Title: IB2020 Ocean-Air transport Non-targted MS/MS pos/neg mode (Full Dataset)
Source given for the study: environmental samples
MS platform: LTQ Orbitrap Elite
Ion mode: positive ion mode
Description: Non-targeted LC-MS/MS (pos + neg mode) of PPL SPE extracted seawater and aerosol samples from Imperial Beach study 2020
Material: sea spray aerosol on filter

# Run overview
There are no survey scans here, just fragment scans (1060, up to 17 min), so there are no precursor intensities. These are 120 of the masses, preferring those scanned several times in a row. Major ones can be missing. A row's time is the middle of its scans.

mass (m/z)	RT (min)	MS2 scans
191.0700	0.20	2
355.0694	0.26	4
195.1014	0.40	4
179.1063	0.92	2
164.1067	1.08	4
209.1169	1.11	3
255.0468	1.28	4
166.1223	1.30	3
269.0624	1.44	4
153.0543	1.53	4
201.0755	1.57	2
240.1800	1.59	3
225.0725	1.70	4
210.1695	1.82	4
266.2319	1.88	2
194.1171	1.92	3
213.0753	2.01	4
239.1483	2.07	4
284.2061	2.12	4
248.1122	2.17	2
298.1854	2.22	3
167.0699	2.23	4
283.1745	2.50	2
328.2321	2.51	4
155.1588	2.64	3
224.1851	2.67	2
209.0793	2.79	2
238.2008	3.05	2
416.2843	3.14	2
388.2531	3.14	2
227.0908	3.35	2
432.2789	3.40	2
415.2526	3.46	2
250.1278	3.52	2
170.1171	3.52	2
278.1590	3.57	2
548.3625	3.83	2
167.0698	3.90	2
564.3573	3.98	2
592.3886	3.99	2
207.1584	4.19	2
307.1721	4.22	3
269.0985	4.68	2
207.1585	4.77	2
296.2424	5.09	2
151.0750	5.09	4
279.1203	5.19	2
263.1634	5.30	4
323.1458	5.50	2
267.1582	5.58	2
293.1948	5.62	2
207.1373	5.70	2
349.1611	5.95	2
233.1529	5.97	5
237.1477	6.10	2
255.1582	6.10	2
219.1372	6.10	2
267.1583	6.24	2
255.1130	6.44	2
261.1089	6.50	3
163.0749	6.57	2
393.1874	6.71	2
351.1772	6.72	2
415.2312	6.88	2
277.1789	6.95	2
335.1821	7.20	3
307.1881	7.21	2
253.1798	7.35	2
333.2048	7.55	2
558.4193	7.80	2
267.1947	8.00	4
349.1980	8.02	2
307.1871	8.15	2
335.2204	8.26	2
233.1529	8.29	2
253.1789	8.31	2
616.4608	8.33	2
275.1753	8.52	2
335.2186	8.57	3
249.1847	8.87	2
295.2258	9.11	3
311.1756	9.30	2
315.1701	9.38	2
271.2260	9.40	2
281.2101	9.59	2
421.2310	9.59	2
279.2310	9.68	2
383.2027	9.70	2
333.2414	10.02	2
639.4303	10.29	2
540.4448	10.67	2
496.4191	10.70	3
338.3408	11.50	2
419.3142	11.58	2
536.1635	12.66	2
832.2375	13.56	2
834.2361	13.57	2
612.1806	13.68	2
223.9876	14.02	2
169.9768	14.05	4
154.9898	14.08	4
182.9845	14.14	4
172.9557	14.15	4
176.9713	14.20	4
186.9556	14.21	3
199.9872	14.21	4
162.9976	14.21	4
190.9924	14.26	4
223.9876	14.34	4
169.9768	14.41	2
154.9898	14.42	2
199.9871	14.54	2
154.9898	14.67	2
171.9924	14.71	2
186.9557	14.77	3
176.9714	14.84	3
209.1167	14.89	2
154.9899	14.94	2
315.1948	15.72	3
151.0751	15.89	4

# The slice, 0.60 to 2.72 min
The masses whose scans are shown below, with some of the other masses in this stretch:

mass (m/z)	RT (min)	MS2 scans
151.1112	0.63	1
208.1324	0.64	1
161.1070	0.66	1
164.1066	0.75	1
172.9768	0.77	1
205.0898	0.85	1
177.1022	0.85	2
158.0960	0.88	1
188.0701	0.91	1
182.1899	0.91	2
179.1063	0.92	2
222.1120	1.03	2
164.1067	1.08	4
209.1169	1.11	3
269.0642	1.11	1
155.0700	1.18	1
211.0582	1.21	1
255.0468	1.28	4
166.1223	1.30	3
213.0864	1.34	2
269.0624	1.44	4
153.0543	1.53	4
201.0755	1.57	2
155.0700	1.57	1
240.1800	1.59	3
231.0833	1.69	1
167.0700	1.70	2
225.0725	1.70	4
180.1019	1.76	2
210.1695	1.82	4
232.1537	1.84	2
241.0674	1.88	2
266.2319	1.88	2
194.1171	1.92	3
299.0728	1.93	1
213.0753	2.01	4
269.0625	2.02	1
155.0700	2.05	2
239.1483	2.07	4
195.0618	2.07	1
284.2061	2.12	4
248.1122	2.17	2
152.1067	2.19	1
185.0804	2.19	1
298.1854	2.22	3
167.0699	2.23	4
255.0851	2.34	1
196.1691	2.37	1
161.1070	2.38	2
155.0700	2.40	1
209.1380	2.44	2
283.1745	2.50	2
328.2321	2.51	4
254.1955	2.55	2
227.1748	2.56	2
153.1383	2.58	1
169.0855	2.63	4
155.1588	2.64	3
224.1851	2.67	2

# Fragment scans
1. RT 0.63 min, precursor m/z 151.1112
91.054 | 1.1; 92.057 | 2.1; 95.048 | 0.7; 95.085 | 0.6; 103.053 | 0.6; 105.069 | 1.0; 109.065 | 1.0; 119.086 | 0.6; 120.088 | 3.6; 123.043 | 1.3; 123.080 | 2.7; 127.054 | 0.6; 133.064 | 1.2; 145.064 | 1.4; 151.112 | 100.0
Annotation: Neutral losses: C2H4 to 123.080, C3H6 to 109.065, C2H6O to 105.069, C4H8 to 95.048. Assigned ions: 123.080 C8H11O+, 109.065 C7H9O+, 105.069 C8H9+, 95.085 C7H11+, 95.048 C6H7O+, 91.054 C7H7+. Composition C10H15O+; not identified further.

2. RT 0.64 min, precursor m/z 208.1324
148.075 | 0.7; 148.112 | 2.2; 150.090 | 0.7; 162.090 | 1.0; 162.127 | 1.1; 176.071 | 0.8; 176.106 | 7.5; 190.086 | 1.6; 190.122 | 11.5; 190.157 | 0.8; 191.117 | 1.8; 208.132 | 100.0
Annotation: Fragments: 190.122 C12H16NO+, 176.106 C11H14NO+, 162.127 C11H16N+, 148.112 C10H14N+. Composition C12H18NO2+; not identified further.

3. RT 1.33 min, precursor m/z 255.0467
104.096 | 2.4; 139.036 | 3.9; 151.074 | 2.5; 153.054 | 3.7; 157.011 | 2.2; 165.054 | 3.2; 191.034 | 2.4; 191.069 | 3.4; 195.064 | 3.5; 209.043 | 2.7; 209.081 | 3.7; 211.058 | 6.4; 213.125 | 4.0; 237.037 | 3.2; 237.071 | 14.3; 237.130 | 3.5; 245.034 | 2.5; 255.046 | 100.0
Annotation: Neutral losses: H2O to 237.037. Fragments with one fitting formula: 153.054 C8H9O3+. No formula scored well. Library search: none.

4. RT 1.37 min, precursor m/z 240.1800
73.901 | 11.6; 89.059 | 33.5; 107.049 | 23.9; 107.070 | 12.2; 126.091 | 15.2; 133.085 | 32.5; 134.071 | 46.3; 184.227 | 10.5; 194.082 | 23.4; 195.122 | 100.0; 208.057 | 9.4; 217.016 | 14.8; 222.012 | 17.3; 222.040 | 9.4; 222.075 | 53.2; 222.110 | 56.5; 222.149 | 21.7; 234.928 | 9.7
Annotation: Neutral losses: C2H7N to 195.122. Composition C10H26NO5+; not identified further. This scan alone may not settle the call.

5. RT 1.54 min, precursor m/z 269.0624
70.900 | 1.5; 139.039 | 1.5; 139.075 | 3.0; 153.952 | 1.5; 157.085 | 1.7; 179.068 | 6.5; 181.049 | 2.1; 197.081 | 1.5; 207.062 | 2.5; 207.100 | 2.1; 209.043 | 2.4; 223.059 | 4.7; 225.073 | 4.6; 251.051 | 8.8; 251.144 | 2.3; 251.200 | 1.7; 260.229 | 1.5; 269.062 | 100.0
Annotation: Composition C10H14NaO7+; not identified further.

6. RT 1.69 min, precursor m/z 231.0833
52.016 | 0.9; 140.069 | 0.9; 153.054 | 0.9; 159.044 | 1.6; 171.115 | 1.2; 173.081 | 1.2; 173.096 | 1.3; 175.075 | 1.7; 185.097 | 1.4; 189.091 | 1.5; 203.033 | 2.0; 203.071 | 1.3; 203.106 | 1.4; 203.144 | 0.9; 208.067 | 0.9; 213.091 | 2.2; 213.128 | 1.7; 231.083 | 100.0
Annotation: Tentative composition C8H16NaO6+. This scan alone may not settle the call.

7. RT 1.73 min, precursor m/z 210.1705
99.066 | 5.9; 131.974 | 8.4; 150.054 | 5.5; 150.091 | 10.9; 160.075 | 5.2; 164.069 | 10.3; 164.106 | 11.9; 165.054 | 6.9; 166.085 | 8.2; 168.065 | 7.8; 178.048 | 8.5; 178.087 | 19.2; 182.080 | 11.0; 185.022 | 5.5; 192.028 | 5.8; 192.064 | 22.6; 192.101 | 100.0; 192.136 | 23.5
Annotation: Fragments with one fitting formula: 99.066 C3H7N4+. No formula scored well. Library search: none.

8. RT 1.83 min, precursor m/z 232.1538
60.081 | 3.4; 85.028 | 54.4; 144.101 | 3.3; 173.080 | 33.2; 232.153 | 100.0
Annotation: [M]+ of CAR 4:0, C11H22NO4; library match, given at the level the spectrum supports. Branching and the place of the chain on the backbone are not determined. (acylcarnitine)

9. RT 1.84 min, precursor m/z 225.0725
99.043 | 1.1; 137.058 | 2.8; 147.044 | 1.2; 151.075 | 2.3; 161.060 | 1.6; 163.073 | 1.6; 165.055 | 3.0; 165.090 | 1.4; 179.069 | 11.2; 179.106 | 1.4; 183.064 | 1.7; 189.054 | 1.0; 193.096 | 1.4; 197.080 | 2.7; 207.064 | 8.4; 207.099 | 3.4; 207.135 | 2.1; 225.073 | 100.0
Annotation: Fragments: 165.055 C9H9O3+, 151.075 C9H11O2+, 137.058 C8H9O2+. Likely formula C9H14O5 ([M+Na]+, ion C9H14NaO5+).

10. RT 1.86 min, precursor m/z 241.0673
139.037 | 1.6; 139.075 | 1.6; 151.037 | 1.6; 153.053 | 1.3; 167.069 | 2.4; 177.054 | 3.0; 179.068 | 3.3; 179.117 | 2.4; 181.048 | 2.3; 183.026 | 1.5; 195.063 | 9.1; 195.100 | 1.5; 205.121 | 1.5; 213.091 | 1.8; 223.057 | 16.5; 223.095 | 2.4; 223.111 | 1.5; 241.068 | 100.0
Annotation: Neutral losses: H2O to 223.057. Likely formula C9H14O6 ([M+Na]+, ion C9H14NaO6+).

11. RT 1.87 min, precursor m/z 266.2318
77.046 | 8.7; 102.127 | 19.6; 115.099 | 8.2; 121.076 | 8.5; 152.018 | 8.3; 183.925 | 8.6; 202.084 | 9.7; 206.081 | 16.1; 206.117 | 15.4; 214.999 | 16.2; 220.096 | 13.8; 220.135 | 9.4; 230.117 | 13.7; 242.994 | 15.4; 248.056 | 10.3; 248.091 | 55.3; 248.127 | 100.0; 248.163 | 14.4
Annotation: Fragments with one fitting formula: 121.076 C7H9N2+, 102.127 C6H16N+. No formula scored well. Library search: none.

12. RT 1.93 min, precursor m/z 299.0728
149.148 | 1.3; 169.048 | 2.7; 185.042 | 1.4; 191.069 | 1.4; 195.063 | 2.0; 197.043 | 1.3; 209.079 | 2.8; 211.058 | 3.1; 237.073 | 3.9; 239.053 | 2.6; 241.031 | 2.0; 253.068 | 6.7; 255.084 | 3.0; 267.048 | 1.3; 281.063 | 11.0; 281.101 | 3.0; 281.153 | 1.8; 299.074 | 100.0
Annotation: Assigned ions: 281.063 C11H14NaO7+, 255.084 C10H16NaO6+, 253.068 C10H14NaO6+, 241.031 C8H10NaO7+, 237.073 C10H14NaO5+, 211.058 C10H11O5+. Likely formula C11H16O8 ([M+Na]+, ion C11H16NaO8+).

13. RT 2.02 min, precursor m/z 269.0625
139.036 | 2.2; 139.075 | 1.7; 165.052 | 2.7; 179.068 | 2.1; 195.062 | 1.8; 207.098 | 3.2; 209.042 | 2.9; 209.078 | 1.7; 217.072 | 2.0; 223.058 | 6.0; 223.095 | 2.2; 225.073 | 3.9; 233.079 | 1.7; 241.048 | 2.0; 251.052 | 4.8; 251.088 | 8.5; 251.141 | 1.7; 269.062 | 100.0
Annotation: Neutral losses: H2O to 251.052, CO2 to 225.073, CH2O2 to 223.058, C2H4O2 to 209.042. Likely formula C10H14O7 ([M+Na]+, ion C10H14NaO7+).

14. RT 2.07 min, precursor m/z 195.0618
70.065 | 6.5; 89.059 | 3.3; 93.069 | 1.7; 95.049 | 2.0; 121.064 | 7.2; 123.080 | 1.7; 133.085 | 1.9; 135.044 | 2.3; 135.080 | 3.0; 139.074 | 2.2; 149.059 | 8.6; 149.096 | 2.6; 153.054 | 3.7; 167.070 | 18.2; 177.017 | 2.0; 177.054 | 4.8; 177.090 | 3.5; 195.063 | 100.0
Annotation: Fragments with one fitting formula: 153.054 C8H9O3+, 123.080 C8H11O+, 95.049 C6H7O+, 93.069 C7H9+, 89.059 C4H9O2+. Possible markers: 89.059 (polyethylene glycol unit). No formula scored well. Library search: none.

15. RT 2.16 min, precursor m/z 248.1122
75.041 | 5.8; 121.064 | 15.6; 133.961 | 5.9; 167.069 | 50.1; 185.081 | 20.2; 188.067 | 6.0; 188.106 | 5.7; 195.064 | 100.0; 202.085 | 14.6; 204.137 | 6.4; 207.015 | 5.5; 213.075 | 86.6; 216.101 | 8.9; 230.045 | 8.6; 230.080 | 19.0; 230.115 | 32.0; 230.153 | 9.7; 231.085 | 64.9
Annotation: Neutral losses: NH3 to 231.085, H2O + NH3 to 213.075. Likely formula C10H14O6 ([M+NH4]+, ion C10H18NO6+).

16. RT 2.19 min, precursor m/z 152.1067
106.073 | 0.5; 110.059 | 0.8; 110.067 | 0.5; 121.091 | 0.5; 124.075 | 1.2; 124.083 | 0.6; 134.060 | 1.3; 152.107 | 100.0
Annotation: Neutral losses: C2H4 to 124.075, C3H6 to 110.059. Fragments: 124.075 C7H10NO+, 110.059 C6H8NO+. Tentative composition C9H14NO+.

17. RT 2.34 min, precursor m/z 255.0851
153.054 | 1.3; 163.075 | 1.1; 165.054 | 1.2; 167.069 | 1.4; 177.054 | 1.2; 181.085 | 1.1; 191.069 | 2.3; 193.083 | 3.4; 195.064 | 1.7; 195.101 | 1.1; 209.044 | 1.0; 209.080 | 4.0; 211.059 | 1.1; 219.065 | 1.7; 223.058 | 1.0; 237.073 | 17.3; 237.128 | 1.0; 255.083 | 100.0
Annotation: Neutral losses: CH2O2 to 209.080, C2H4O2 to 195.064, CH2O2 + H2O to 191.069. Tentative composition C10H16NaO6+.

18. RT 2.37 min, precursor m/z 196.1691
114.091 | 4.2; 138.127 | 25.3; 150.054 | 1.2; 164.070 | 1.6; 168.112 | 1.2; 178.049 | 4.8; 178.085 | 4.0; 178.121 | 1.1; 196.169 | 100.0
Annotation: Composition C12H22NO+; not identified further.

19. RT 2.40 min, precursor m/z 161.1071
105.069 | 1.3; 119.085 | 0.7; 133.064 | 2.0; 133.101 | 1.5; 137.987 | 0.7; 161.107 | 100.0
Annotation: Tentative composition C10H13N2+. This scan alone may not settle the call.

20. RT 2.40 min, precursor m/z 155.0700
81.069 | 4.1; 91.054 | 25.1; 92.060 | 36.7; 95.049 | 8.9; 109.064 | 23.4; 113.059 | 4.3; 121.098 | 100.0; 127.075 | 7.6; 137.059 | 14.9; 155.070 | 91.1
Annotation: Neutral losses: H2O to 137.059, CH2O2 to 109.064, CH2O2 + H2O to 91.054. Likely formula C8H10O3 ([M+H]+, ion C8H11O3+).

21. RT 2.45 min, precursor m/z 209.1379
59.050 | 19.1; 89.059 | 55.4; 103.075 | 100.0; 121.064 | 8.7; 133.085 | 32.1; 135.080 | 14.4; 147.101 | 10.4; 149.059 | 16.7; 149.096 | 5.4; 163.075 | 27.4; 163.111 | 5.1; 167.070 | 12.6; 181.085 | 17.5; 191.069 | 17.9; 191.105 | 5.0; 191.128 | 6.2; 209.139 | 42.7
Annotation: Fragment formulas: 147.101 C7H15O3+, 133.085 C6H13O3+, 121.064 C8H9O+, 103.075 C5H11O2+, 89.059 C4H9O2+, 59.050 C3H7O+. [M+H]+ of C9H20O5, probably COCCOCCOCCOCCO. Likely class: Organooxygen compounds.
Structure candidates for C9H20O5 [M+H]+, most likely first:
- COCCOCCOCCOCCO 0.71
- other 0.29

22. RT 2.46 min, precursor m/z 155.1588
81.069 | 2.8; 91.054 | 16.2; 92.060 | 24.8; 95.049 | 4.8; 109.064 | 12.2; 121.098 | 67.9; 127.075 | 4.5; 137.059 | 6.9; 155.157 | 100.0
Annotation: No formula scored well. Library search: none.

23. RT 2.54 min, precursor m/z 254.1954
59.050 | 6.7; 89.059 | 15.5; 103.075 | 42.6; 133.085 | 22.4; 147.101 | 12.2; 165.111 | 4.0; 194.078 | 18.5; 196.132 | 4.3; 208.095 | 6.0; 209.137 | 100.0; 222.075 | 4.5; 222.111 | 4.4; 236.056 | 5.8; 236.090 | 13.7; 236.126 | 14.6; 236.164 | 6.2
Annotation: Neutral losses: C2H7N to 209.137. Assigned product ions: 209.137 C9H21O5+, 165.111 C7H17O4+, 133.085 C6H13O3+, 103.075 C5H11O2+, 89.059 C4H9O2+, 59.050 C3H7O+. Likely formula C11H24O5 ([M+NH4]+, ion C11H28NO5+). Likely class: Organooxygen compounds.
Structure candidates for C11H24O5 [M+NH4]+, most likely first:
- 1-[2-[2-(2-ethoxyethoxy)ethoxy]ethoxy]-2-methoxyethane, CCOCCOCCOCCOCCOC 0.16
- other 0.84

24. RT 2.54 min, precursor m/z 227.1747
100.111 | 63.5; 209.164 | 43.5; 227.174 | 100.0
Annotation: Neutral losses: H2O to 209.164. Fragments: 209.164 C12H21N2O+, 100.111 C6H14N+. [M+H]+ of C12H22N2O2; best candidate, uncertain: 1,8-diazacyclotetradecane-2,7-dione, O=C1CCCCC(=O)NCCCCCCN1.
Structure candidates for C12H22N2O2 [M+H]+, most likely first:
- 1,8-diazacyclotetradecane-2,7-dione, O=C1CCCCC(=O)NCCCCCCN1 0.64
- other 0.36

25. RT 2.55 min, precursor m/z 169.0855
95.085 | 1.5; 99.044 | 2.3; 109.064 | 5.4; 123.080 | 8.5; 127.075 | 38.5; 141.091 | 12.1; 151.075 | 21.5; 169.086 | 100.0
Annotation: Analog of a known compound (O=C1CCc2ccc(O)cc2O1); mass difference +4.0313, +H4. Ion C9H13O3+, neutral C9H12O3. The link is tentative.

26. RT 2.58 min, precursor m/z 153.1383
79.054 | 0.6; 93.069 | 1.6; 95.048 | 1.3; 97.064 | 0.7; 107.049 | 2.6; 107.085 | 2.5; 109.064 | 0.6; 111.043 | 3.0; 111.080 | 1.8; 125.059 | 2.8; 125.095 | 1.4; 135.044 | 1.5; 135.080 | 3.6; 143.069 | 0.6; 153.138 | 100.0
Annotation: Tentative composition C9H17N2+. Another ion of the same compound would help confirm this.

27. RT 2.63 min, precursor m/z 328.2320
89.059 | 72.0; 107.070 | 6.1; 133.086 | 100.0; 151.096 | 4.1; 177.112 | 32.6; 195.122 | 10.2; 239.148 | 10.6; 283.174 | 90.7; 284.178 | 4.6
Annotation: Neutral losses: C2H7N to 283.174. Peaks explained: 283.174 C12H27O7+, 239.148 C10H23O6+, 195.122 C8H19O5+, 177.112 C8H17O4+, 133.086 C6H13O3+, 89.059 C4H9O2+. [M+NH4]+ of C14H30O7; best candidate, uncertain: CCOCCOCCOCCOCCOCCOCCO. Likely class: Organooxygen compounds.
Structure candidates for C14H30O7 [M+NH4]+, most likely first:
- CCOCCOCCOCCOCCOCCOCCO 0.63
- other 0.37

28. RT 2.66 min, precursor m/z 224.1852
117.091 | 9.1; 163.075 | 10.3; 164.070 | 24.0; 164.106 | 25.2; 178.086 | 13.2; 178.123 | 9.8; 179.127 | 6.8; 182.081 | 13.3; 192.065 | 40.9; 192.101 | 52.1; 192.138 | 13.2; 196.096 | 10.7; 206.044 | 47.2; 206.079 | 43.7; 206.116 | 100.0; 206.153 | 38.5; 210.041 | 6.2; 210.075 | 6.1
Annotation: No formula scored well. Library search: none.

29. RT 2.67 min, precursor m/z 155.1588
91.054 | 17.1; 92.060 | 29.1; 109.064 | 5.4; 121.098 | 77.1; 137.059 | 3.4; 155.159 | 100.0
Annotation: No formula scored well. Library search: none.

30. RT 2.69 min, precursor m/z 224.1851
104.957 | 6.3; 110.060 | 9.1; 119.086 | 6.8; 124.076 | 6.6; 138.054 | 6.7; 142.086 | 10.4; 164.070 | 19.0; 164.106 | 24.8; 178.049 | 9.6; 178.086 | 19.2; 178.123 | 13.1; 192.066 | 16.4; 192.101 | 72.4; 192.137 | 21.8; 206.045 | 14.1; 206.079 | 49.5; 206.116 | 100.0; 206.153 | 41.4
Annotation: No formula scored well. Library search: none.

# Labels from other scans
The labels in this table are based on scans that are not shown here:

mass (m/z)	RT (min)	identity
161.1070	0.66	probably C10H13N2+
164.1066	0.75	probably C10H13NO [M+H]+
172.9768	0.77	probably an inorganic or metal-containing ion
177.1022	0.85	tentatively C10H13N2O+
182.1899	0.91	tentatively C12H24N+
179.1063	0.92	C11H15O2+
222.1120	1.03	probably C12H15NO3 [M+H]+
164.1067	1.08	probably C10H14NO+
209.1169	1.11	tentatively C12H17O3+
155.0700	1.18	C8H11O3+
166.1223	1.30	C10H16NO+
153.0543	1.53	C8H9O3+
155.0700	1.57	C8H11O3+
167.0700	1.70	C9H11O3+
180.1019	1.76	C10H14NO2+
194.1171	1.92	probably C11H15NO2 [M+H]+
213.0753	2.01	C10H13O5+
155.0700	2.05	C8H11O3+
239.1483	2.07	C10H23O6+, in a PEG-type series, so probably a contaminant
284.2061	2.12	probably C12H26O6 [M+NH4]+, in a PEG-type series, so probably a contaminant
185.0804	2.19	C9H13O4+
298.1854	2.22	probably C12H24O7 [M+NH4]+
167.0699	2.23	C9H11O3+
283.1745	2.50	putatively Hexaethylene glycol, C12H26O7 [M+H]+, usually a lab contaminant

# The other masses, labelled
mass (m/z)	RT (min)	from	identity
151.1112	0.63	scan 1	probably C10H15O+
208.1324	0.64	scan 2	C12H18NO2+
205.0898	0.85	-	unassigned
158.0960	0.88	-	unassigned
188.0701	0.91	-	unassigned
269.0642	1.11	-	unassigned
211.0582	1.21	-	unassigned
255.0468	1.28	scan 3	unassigned
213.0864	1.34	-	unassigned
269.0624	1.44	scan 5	C10H14NaO7+
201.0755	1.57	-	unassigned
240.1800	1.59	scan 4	probably C10H26NO5+, in a PEG-type series, so probably a contaminant
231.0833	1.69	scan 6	tentatively C8H16NaO6+
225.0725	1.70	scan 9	probably C9H14O5 [M+Na]+
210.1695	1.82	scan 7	unassigned
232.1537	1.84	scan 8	putatively CAR 4:0, C11H22NO4 [M]+
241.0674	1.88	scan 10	probably C9H14O6 [M+Na]+
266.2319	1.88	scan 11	unassigned
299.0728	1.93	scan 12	probably C11H16O8 [M+Na]+
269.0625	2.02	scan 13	probably C10H14O7 [M+Na]+
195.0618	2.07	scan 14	unassigned
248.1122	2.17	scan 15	probably C10H14O6 [M+NH4]+
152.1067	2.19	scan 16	tentatively C9H14NO+
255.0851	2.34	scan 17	tentatively C10H16NaO6+
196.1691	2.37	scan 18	C12H22NO+
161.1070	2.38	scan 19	tentatively C10H13N2+
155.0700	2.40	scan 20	probably C8H10O3 [M+H]+
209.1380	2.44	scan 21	likely COCCOCCOCCOCCO, C9H20O5 [M+H]+, usually a lab contaminant
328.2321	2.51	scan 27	tentatively CCOCCOCCOCCOCCOCCOCCO, C14H30O7 [M+NH4]+, usually a lab contaminant
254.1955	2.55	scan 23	probably C11H24O5 [M+NH4]+
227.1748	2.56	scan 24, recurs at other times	tentatively 1,8-diazacyclotetradecane-2,7-dione, C12H22N2O2 [M+H]+, usually a lab contaminant (perhaps background, or a peak's tail)
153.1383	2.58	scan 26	tentatively C9H17N2+
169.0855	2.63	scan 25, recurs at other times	C9H13O3+ (perhaps background, or a peak's tail)
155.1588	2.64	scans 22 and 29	unassigned
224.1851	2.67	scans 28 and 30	unassigned